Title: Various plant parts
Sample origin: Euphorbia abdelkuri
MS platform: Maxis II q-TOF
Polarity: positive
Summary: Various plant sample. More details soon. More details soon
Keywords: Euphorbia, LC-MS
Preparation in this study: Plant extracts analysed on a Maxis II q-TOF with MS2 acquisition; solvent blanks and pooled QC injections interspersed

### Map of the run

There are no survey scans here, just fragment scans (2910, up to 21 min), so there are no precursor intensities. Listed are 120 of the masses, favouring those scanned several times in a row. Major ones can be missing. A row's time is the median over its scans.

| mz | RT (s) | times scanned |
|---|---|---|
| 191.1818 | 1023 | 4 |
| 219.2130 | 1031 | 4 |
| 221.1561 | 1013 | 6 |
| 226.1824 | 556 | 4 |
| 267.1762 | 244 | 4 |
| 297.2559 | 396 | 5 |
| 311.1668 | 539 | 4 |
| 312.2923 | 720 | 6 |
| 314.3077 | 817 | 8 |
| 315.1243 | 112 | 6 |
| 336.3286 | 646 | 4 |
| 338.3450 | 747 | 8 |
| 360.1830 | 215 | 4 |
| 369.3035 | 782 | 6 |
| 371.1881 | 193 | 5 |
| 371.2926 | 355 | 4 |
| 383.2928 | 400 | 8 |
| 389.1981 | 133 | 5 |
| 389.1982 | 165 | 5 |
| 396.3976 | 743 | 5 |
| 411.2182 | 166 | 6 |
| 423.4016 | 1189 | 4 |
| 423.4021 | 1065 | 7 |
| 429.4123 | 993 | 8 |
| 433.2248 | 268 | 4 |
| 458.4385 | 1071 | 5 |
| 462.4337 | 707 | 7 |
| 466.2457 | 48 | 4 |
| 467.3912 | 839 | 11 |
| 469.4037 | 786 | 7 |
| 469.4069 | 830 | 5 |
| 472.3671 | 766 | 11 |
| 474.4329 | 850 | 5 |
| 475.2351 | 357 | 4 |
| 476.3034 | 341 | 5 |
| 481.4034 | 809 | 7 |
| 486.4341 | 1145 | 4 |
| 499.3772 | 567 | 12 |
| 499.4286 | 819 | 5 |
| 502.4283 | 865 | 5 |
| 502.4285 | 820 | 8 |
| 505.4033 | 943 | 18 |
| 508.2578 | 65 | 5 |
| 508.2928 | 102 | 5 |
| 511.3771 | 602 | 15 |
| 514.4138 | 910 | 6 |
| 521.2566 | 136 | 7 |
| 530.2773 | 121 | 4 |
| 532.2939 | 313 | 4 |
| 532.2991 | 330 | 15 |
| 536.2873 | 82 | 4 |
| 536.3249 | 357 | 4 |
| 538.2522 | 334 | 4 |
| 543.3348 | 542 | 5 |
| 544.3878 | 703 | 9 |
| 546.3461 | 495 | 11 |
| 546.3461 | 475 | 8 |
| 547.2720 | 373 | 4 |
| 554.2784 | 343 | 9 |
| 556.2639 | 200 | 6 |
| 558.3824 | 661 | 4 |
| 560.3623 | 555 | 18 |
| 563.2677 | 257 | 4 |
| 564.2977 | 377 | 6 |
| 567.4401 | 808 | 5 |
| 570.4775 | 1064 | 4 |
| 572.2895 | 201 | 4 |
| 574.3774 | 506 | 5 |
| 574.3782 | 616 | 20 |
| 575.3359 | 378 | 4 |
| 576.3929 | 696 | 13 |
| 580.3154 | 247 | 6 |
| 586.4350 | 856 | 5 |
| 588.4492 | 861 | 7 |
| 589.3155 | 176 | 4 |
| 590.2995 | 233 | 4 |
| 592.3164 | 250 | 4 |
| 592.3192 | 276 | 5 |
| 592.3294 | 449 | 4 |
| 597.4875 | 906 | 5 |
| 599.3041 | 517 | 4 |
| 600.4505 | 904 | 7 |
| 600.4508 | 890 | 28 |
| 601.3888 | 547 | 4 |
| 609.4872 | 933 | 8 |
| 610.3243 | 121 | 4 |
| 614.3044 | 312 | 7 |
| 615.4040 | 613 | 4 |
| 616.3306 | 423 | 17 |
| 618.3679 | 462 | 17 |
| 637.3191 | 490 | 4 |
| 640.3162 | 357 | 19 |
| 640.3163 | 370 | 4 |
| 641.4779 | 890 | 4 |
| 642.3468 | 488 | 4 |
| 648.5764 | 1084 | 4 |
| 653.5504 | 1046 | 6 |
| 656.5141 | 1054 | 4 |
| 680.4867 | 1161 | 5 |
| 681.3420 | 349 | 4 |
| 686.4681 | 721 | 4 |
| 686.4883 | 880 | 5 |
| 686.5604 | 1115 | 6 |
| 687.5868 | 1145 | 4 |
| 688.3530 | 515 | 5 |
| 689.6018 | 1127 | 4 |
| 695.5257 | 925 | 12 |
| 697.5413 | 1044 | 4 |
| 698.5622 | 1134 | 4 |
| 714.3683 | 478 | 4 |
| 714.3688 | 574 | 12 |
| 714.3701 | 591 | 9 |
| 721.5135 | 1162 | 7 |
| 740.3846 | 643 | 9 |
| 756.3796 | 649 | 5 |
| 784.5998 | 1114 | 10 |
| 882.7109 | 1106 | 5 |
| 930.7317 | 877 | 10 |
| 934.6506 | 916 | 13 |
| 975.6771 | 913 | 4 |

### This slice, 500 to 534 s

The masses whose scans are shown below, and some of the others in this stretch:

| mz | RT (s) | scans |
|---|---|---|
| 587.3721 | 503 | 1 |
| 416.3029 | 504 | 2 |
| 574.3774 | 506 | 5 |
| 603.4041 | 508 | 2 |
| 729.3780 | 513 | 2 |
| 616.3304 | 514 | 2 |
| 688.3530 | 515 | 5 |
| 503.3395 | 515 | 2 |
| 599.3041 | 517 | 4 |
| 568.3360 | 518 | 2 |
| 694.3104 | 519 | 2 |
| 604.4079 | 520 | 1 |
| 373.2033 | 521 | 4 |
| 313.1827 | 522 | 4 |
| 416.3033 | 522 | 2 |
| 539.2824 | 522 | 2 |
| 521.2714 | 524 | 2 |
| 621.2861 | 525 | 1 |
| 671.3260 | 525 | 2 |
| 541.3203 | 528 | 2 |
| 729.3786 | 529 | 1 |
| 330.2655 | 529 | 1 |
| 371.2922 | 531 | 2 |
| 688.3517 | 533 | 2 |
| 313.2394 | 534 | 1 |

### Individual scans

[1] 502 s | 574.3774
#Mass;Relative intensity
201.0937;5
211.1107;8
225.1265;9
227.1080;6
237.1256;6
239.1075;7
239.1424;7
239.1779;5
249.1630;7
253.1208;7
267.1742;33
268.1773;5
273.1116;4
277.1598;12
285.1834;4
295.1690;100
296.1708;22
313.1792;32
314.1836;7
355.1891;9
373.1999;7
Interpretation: Ion formula probably C33H52NO7+. This scan alone may not settle the call. Confidence 0.55.
Peaks: 211.1107 = C15H15O+; 225.1265 = C16H17O+; 227.1080 = C15H15O2+; 237.1256 = C17H17O+; 239.1075 = C16H15O2+; 239.1424 = C17H19O+; 239.1779 = C18H23+; 249.1630 = C19H21+; 253.1208 = C17H17O2+; 267.1742 = C19H23O+; 273.1116 = C16H17O4+; 277.1598 = C20H21O+; 285.1834 = C19H25O2+; 313.1792 = C20H25O3+; 355.1891 = C22H27O4+; 373.1999 = C22H29O5+

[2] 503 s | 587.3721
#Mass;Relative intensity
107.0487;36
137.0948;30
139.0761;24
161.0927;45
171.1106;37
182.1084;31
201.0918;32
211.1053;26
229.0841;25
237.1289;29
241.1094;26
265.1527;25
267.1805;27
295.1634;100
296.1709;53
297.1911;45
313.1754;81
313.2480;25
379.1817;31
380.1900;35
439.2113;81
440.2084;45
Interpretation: Ion formula probably C33H51N2O7+. Another ion of the same compound would help confirm this. Confidence 0.72.
Peaks: 107.0487 = C7H7O+; 137.0948 = C9H13O+; 139.0761 = C8H11O2+; 161.0927 = C6H13N2O3+; 171.1106 = C8H15N2O2+; 201.0918 = C13H13O2+; 211.1053 = C10H15N2O3+; 237.1289 = C17H17O+; 265.1527 = C14H21N2O3+; 267.1805 = C12H27O6+; 296.1709 = C12H26NO7+; 297.1911 = C13H29O7+; 313.1754 = C15H25N2O5+; 313.2480 = C17H33N2O3+; 379.1817 = C19H27N2O6+

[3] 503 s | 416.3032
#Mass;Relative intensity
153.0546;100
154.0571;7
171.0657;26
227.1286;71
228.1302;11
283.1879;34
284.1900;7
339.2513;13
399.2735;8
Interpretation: Likely formula C22H38O6 ([M+NH4]+, ion C22H42NO6+). Confidence 0.81.
Peaks: 153.0546 = C8H9O3+; 171.0657 = C8H11O4+; 227.1286 = C12H19O4+ (loss of C10H23NO2); 283.1879 = C16H27O4+ (loss of C6H15NO2); 339.2513 = C20H35O4+ (loss of C2H7NO2); 399.2735 = C22H39O6+ (loss of NH3)

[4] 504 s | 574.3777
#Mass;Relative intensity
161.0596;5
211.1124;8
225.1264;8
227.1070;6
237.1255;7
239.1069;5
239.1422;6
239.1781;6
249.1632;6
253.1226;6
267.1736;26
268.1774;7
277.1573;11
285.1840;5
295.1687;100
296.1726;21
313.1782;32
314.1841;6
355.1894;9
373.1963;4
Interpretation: Likely formula C33H48O7 ([M+NH4]+, ion C33H52NO7+). This scan alone may not settle the call. Confidence 0.72.
Peaks: 161.0596 = C10H9O2+; 211.1124 = C15H15O+; 225.1264 = C16H17O+; 227.1070 = C15H15O2+; 237.1255 = C17H17O+; 239.1069 = C16H15O2+; 239.1422 = C17H19O+; 239.1781 = C18H23+; 249.1632 = C19H21+; 253.1226 = C17H17O2+; 267.1736 = C19H23O+; 277.1573 = C20H21O+; 285.1840 = C19H25O2+; 313.1782 = C20H25O3+; 355.1894 = C22H27O4+; 373.1963 = C22H29O5+

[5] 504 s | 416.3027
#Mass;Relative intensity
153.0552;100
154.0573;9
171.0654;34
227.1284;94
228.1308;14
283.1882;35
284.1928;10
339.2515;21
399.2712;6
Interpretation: Likely formula C22H38O6 ([M+NH4]+, ion C22H42NO6+). Confidence 0.81.
Peaks: 153.0552 = C8H9O3+; 171.0654 = C8H11O4+; 227.1284 = C12H19O4+ (loss of C10H23NO2); 283.1882 = C16H27O4+ (loss of C6H15NO2); 339.2515 = C20H35O4+ (loss of C2H7NO2); 399.2712 = C22H39O6+ (loss of NH3)

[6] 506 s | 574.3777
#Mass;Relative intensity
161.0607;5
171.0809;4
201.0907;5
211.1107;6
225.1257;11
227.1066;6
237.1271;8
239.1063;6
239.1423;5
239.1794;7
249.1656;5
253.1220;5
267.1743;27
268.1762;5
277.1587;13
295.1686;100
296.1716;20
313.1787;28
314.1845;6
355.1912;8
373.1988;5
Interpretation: Likely formula C33H48O7 ([M+NH4]+, ion C33H52NO7+). This scan alone may not settle the call. Confidence 0.81.
Peaks: 161.0607 = C10H9O2+; 171.0809 = C12H11O+; 201.0907 = C13H13O2+; 211.1107 = C15H15O+; 225.1257 = C16H17O+; 227.1066 = C15H15O2+; 237.1271 = C17H17O+; 239.1063 = C16H15O2+; 239.1423 = C17H19O+; 239.1794 = C18H23+; 249.1656 = C19H21+; 253.1220 = C17H17O2+; 267.1743 = C19H23O+; 277.1587 = C20H21O+; 313.1787 = C20H25O3+; 355.1912 = C22H27O4+; 373.1988 = C22H29O5+

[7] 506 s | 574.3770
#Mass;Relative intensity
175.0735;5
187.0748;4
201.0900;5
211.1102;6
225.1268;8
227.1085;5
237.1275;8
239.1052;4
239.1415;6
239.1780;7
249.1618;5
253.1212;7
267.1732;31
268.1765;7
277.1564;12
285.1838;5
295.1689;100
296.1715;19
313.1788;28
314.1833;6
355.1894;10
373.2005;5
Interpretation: Likely formula C33H48O7 ([M+NH4]+, ion C33H52NO7+). This scan alone may not settle the call. Confidence 0.84.
Peaks: 175.0735 = C11H11O2+; 187.0748 = C12H11O2+; 201.0900 = C13H13O2+; 211.1102 = C15H15O+; 225.1268 = C16H17O+; 227.1085 = C15H15O2+; 237.1275 = C17H17O+; 239.1052 = C16H15O2+; 239.1415 = C17H19O+; 239.1780 = C18H23+; 249.1618 = C19H21+; 253.1212 = C17H17O2+; 267.1732 = C19H23O+; 277.1564 = C20H21O+; 285.1838 = C19H25O2+; 313.1788 = C20H25O3+; 355.1894 = C22H27O4+; 373.2005 = C22H29O5+

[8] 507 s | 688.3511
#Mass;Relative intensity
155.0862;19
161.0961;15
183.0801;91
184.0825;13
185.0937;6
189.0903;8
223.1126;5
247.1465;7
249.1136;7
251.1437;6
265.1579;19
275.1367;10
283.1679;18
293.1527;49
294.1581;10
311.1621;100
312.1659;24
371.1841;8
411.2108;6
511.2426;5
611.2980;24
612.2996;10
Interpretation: Likely formula C40H46O9 ([M+NH4]+, ion C40H50NO9+). Confidence 0.94. Class: Prenol lipids.
Peaks: 155.0862 = C12H11+; 161.0961 = C11H13O+; 183.0801 = C13H11O+; 185.0937 = C13H13O+; 189.0903 = C12H13O2+; 223.1126 = C16H15O+; 247.1465 = C19H19+; 249.1136 = C14H17O4+; 251.1437 = C18H19O+; 265.1579 = C19H21O+; 283.1679 = C19H23O2+; 293.1527 = C20H21O2+; 311.1621 = C20H23O3+; 371.1841 = C22H27O5+; 411.2108 = C25H31O5+; 511.2426 = C33H35O5+ (loss of C7H15NO4); 611.2980 = C38H43O7+ (loss of C2H7NO2)

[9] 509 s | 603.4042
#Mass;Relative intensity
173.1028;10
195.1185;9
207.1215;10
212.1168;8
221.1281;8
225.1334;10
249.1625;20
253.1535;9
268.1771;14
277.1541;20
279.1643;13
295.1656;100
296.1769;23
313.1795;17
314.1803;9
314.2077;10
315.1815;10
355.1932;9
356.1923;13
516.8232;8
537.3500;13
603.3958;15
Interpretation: Ion formula probably C34H55N2O7+. Another ion of the same compound would help confirm this. Confidence 0.82.
Peaks: 195.1185 = C15H15+; 207.1215 = C9H19O5+; 221.1281 = C12H17N2O2+; 225.1334 = C9H21O6+; 249.1625 = C19H21+; 253.1535 = C13H21N2O3+; 277.1541 = C15H21N2O3+; 313.1795 = C20H25O3+; 355.1932 = C22H27O4+; 603.3958 = precursor

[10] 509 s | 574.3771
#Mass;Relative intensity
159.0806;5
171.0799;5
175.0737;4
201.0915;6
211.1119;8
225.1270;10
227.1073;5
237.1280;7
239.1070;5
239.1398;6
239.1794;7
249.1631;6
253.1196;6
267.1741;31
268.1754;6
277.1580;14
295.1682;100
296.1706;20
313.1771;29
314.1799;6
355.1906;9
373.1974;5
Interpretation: Ion formula probably C33H52NO7+. This scan alone may not settle the call. Confidence 0.73.
Peaks: 159.0806 = C11H11O+; 171.0799 = C12H11O+; 175.0737 = C11H11O2+; 201.0915 = C13H13O2+; 211.1119 = C15H15O+; 225.1270 = C16H17O+; 227.1073 = C15H15O2+; 237.1280 = C17H17O+; 239.1070 = C16H15O2+; 239.1398 = C17H19O+; 239.1794 = C18H23+; 249.1631 = C19H21+; 253.1196 = C17H17O2+; 267.1741 = C19H23O+; 277.1580 = C20H21O+; 313.1771 = C20H25O3+; 355.1906 = C22H27O4+; 373.1974 = C22H29O5+

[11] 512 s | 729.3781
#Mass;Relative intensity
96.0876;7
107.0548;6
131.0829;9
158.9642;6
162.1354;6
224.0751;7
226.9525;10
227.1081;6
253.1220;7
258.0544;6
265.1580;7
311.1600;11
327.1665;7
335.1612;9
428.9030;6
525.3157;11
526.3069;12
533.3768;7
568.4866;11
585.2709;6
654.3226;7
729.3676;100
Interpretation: Ion formula probably C42H53N2O9+. Another ion of the same compound would help confirm this. Confidence 0.71.
Peaks: 131.0829 = C5H11N2O2+; 224.0751 = C7H14NO7+; 227.1081 = C15H15O2+; 253.1220 = C17H17O2+; 265.1580 = C19H21O+; 729.3676 = precursor

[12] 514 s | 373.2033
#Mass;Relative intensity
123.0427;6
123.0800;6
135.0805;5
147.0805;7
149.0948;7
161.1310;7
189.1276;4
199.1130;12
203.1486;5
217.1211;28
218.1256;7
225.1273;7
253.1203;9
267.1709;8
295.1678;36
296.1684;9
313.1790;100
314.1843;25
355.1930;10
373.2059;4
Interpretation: Likely formula C22H28O5 ([M+H]+, ion C22H29O5+). Confidence 0.70.
Peaks: 123.0427 = C7H7O2+; 123.0800 = C8H11O+; 135.0805 = C9H11O+; 147.0805 = C10H11O+; 149.0948 = C10H13O+; 161.1310 = C12H17+; 189.1276 = C13H17O+ (loss of C9H12O4); 199.1130 = C14H15O+ (loss of C8H14O4); 217.1211 = C14H17O2+ (loss of C8H12O3); 225.1273 = C16H17O+ (loss of C6H12O4); 253.1203 = C17H17O2+ (loss of C5H12O3); 267.1709 = C19H23O+ (loss of C3H6O4); 313.1790 = C20H25O3+ (loss of C2H4O2); 355.1930 = C22H27O4+ (loss of H2O)

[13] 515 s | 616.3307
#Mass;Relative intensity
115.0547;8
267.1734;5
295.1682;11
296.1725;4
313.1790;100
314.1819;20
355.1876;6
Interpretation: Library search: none. Formula candidates: C30H50NO12+, score 0.31.

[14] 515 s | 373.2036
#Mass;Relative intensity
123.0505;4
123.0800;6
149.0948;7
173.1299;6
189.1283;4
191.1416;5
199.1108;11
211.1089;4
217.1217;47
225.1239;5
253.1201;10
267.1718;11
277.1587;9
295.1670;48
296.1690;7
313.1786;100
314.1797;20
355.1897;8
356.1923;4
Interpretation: Likely formula C22H28O5 ([M+H]+, ion C22H29O5+). Confidence 0.71.
Peaks: 123.0800 = C8H11O+; 149.0948 = C10H13O+; 189.1283 = C13H17O+ (loss of C9H12O4); 191.1416 = C13H19O+ (loss of C9H10O4); 199.1108 = C14H15O+ (loss of C8H14O4); 211.1089 = C15H15O+ (loss of C7H14O4); 217.1217 = C14H17O2+ (loss of C8H12O3); 253.1201 = C17H17O2+ (loss of C5H12O3); 267.1718 = C19H23O+ (loss of C3H6O4); 277.1587 = C20H21O+; 313.1786 = C20H25O3+ (loss of C2H4O2); 355.1897 = C22H27O4+ (loss of H2O)

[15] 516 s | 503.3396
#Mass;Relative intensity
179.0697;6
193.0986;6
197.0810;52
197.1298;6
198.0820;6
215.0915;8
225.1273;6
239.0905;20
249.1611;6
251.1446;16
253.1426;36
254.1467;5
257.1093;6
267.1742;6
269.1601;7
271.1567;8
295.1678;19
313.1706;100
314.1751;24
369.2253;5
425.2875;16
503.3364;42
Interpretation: Ion formula probably C30H47O6+. This scan alone may not settle the call.

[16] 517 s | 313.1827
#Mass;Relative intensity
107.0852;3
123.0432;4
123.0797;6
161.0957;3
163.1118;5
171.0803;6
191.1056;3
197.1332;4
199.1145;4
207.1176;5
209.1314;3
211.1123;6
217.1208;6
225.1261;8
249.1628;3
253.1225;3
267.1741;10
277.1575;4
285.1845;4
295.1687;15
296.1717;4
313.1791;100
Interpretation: Ion formula probably C20H25O3+. Confidence 0.78.
Peaks: 107.0852 = C8H11+; 123.0432 = C7H7O2+ (loss of C13H18O); 123.0797 = C8H11O+ (loss of C12H14O2); 161.0957 = C11H13O+ (loss of C9H12O2); 163.1118 = C11H15O+ (loss of C9H10O2); 171.0803 = C12H11O+ (loss of C8H14O2); 191.1056 = C12H15O2+ (loss of C8H10O); 197.1332 = C15H17+ (loss of C5H8O3); 207.1176 = C16H15+ (loss of C4H10O3); 209.1314 = C16H17+ (loss of C4H8O3); 211.1123 = C15H15O+ (loss of C5H10O2); 217.1208 = C14H17O2+ (loss of C6H8O); 225.1261 = C16H17O+ (loss of C4H8O2); 249.1628 = C19H21+ (loss of CH2O2 + H2O); 253.1225 = C17H17O2+ (loss of C3H8O); 267.1741 = C19H23O+ (loss of CH2O2); 277.1575 = C20H21O+ (loss of 2 H2O); 285.1845 = C19H25O2+ (loss of CO); 313.1791 = precursor

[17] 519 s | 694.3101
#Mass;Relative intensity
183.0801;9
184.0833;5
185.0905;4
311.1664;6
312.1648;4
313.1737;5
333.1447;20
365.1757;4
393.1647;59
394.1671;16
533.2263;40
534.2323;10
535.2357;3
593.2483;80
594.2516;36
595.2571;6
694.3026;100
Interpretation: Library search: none. Formula candidates: C34H48NO14+, score 0.11.

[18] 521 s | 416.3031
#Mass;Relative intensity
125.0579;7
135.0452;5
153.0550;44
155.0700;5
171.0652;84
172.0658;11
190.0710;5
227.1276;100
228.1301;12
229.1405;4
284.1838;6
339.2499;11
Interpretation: Ion formula probably C22H42NO6+. This scan alone may not settle the call. Confidence 0.82.
Peaks: 125.0579 = C7H9O2+; 135.0452 = C8H7O2+; 153.0550 = C8H9O3+; 155.0700 = C8H11O3+; 171.0652 = C8H11O4+; 190.0710 = C7H12NO5+; 227.1276 = C12H19O4+ (loss of C10H23NO2); 229.1405 = C12H21O4+ (loss of C10H21NO2); 284.1838 = C15H26NO4+ (loss of C7H16O2); 339.2499 = C20H35O4+ (loss of C2H7NO2)

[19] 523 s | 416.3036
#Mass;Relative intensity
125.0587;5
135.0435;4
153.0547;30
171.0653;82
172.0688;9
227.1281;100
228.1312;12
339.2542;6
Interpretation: Ion formula probably C22H42NO6+. This scan alone may not settle the call. Confidence 0.85.
Peaks: 125.0587 = C7H9O2+; 135.0435 = C8H7O2+; 153.0547 = C8H9O3+; 171.0653 = C8H11O4+; 227.1281 = C12H19O4+ (loss of C10H23NO2); 339.2542 = C20H35O4+ (loss of C2H7NO2)

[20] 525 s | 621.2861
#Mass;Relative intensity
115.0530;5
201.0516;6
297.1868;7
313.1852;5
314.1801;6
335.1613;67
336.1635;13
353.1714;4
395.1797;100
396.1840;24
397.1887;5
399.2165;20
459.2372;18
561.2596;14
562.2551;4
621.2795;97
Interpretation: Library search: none. Formula: undetermined. Losses from the precursor: C2H4O2 to 561.2596, C6H10O5 to 459.2372.

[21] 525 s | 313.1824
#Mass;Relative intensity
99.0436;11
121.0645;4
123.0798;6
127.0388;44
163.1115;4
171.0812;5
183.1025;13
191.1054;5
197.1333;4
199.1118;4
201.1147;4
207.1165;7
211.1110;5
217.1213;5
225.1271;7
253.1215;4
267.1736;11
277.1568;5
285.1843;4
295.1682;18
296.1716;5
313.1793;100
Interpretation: Ion formula probably C20H25O3+. Confidence 0.80.
Peaks: 99.0436 = C5H7O2+; 121.0645 = C8H9O+ (loss of C12H16O2); 123.0798 = C8H11O+ (loss of C12H14O2); 127.0388 = C6H7O3+ (loss of C14H18); 163.1115 = C11H15O+ (loss of C9H10O2); 171.0812 = C12H11O+ (loss of C8H14O2); 183.1025 = C10H15O3+ (loss of C10H10); 191.1054 = C12H15O2+ (loss of C8H10O); 197.1333 = C15H17+ (loss of C5H8O3); 199.1118 = C14H15O+ (loss of C6H10O2); 207.1165 = C16H15+ (loss of C4H10O3); 211.1110 = C15H15O+ (loss of C5H10O2); 217.1213 = C14H17O2+ (loss of C6H8O); 225.1271 = C16H17O+ (loss of C4H8O2); 253.1215 = C17H17O2+ (loss of C3H8O); 267.1736 = C19H23O+ (loss of CH2O2); 277.1568 = C20H21O+ (loss of 2 H2O); 285.1843 = C19H25O2+ (loss of CO); 313.1793 = precursor

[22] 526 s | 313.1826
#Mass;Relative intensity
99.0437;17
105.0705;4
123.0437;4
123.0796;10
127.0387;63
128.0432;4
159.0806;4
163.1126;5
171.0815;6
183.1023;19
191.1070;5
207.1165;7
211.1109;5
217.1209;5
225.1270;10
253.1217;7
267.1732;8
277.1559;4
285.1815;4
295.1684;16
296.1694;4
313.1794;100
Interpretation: Ion formula probably C20H25O3+. Confidence 0.80.
Peaks: 99.0437 = C5H7O2+; 105.0705 = C8H9+; 123.0437 = C7H7O2+ (loss of C13H18O); 123.0796 = C8H11O+ (loss of C12H14O2); 127.0387 = C6H7O3+ (loss of C14H18); 159.0806 = C11H11O+ (loss of C9H14O2); 163.1126 = C11H15O+ (loss of C9H10O2); 171.0815 = C12H11O+ (loss of C8H14O2); 183.1023 = C10H15O3+ (loss of C10H10); 191.1070 = C12H15O2+ (loss of C8H10O); 207.1165 = C16H15+ (loss of C4H10O3); 211.1109 = C15H15O+ (loss of C5H10O2); 217.1209 = C14H17O2+ (loss of C6H8O); 225.1270 = C16H17O+ (loss of C4H8O2); 253.1217 = C17H17O2+ (loss of C3H8O); 267.1732 = C19H23O+ (loss of CH2O2); 277.1559 = C20H21O+ (loss of 2 H2O); 285.1815 = C19H25O2+ (loss of CO); 313.1794 = precursor

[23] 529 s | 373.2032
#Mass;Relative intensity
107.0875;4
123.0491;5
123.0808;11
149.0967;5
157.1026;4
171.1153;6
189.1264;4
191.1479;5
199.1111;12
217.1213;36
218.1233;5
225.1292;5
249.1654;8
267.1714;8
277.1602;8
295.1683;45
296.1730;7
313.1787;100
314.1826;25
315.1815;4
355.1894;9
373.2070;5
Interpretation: Likely formula C22H28O5 ([M+H]+, ion C22H29O5+). Confidence 0.70.
Peaks: 123.0808 = C8H11O+; 149.0967 = C10H13O+; 157.1026 = C12H13+; 171.1153 = C13H15+; 189.1264 = C13H17O+ (loss of C9H12O4); 199.1111 = C14H15O+ (loss of C8H14O4); 217.1213 = C14H17O2+ (loss of C8H12O3); 225.1292 = C16H17O+ (loss of C6H12O4); 249.1654 = C19H21+ (loss of C3H8O5); 267.1714 = C19H23O+ (loss of C3H6O4); 277.1602 = C20H21O+; 313.1787 = C20H25O3+ (loss of C2H4O2); 355.1894 = C22H27O4+ (loss of H2O)

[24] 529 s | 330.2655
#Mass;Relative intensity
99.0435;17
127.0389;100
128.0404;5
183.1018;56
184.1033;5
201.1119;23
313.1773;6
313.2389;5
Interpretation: Likely formula C18H32O4 ([M+NH4]+, ion C18H36NO4+). Confidence 0.94.
Peaks: 99.0435 = C5H7O2+; 127.0389 = C6H7O3+; 201.1119 = C10H17O4+ (loss of C8H19N); 313.2389 = C18H33O4+ (loss of NH3)

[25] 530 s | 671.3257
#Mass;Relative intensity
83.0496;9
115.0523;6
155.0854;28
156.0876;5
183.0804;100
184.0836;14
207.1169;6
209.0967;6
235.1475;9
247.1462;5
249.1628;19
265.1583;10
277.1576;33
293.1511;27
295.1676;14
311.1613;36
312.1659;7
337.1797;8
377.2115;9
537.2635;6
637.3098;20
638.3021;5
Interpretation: Ion formula probably C40H47O9+. Another ion of the same compound would help confirm this. Confidence 0.52.
Peaks: 83.0496 = C5H7O+; 115.0523 = C9H7+; 155.0854 = C12H11+; 183.0804 = C13H11O+; 207.1169 = C16H15+; 209.0967 = C15H13O+; 235.1475 = C18H19+; 247.1462 = C19H19+; 249.1628 = C19H21+; 265.1583 = C19H21O+; 277.1576 = C20H21O+; 293.1511 = C20H21O2+; 311.1613 = C20H23O3+; 337.1797 = C22H25O3+; 377.2115 = C25H29O3+; 537.2635 = C35H37O5+ (loss of C5H10O4)

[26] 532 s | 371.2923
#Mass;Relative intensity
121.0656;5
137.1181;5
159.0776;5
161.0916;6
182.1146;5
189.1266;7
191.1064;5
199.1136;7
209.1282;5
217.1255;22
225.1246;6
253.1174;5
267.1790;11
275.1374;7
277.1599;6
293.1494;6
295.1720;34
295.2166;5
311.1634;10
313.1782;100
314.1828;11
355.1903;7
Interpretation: Ion formula probably C20H39N2O4+. This scan alone may not settle the call. Much of the strong signal is not assigned to this ion.

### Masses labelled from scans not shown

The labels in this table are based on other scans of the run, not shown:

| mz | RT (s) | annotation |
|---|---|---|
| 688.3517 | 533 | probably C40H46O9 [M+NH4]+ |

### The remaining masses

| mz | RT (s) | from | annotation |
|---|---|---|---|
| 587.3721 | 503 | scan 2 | tentatively C33H51N2O7+ |
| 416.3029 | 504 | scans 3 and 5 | probably C22H38O6 [M+NH4]+ |
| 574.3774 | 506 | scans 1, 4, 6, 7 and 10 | probably C33H48O7 [M+NH4]+ |
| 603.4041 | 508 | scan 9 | tentatively C34H55N2O7+ |
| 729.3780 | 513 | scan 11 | tentatively C42H53N2O9+ |
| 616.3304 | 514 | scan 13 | unknown |
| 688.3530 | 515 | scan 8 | probably C40H46O9 [M+NH4]+ |
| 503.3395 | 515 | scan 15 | tentatively C30H47O6+ |
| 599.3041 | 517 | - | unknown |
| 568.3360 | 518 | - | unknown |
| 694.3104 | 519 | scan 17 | unknown |
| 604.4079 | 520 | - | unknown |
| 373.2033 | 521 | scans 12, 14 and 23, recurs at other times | probably C22H28O5 [M+H]+ (perhaps background, or a peak's tail) |
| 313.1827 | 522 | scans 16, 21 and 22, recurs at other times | tentatively C20H25O3+ (perhaps background, or a peak's tail) |
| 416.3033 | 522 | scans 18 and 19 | tentatively C22H42NO6+ |
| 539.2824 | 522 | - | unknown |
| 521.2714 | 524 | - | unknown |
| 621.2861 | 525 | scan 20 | unknown |
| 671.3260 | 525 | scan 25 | tentatively C40H47O9+ |
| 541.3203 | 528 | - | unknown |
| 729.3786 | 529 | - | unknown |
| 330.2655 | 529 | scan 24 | probably C18H32O4 [M+NH4]+ |
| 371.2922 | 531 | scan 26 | tentatively C20H39N2O4+ (the spectrum may be mixed) |
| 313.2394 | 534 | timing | probably [M+H]+ of the molecule that gives 330.2655 (C18H32O4) |

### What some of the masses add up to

- At 529 s, 2 masses probably come from one molecule, C18H32O4: 330.2655 [M+NH4]+ and 313.2394 [M+H]+.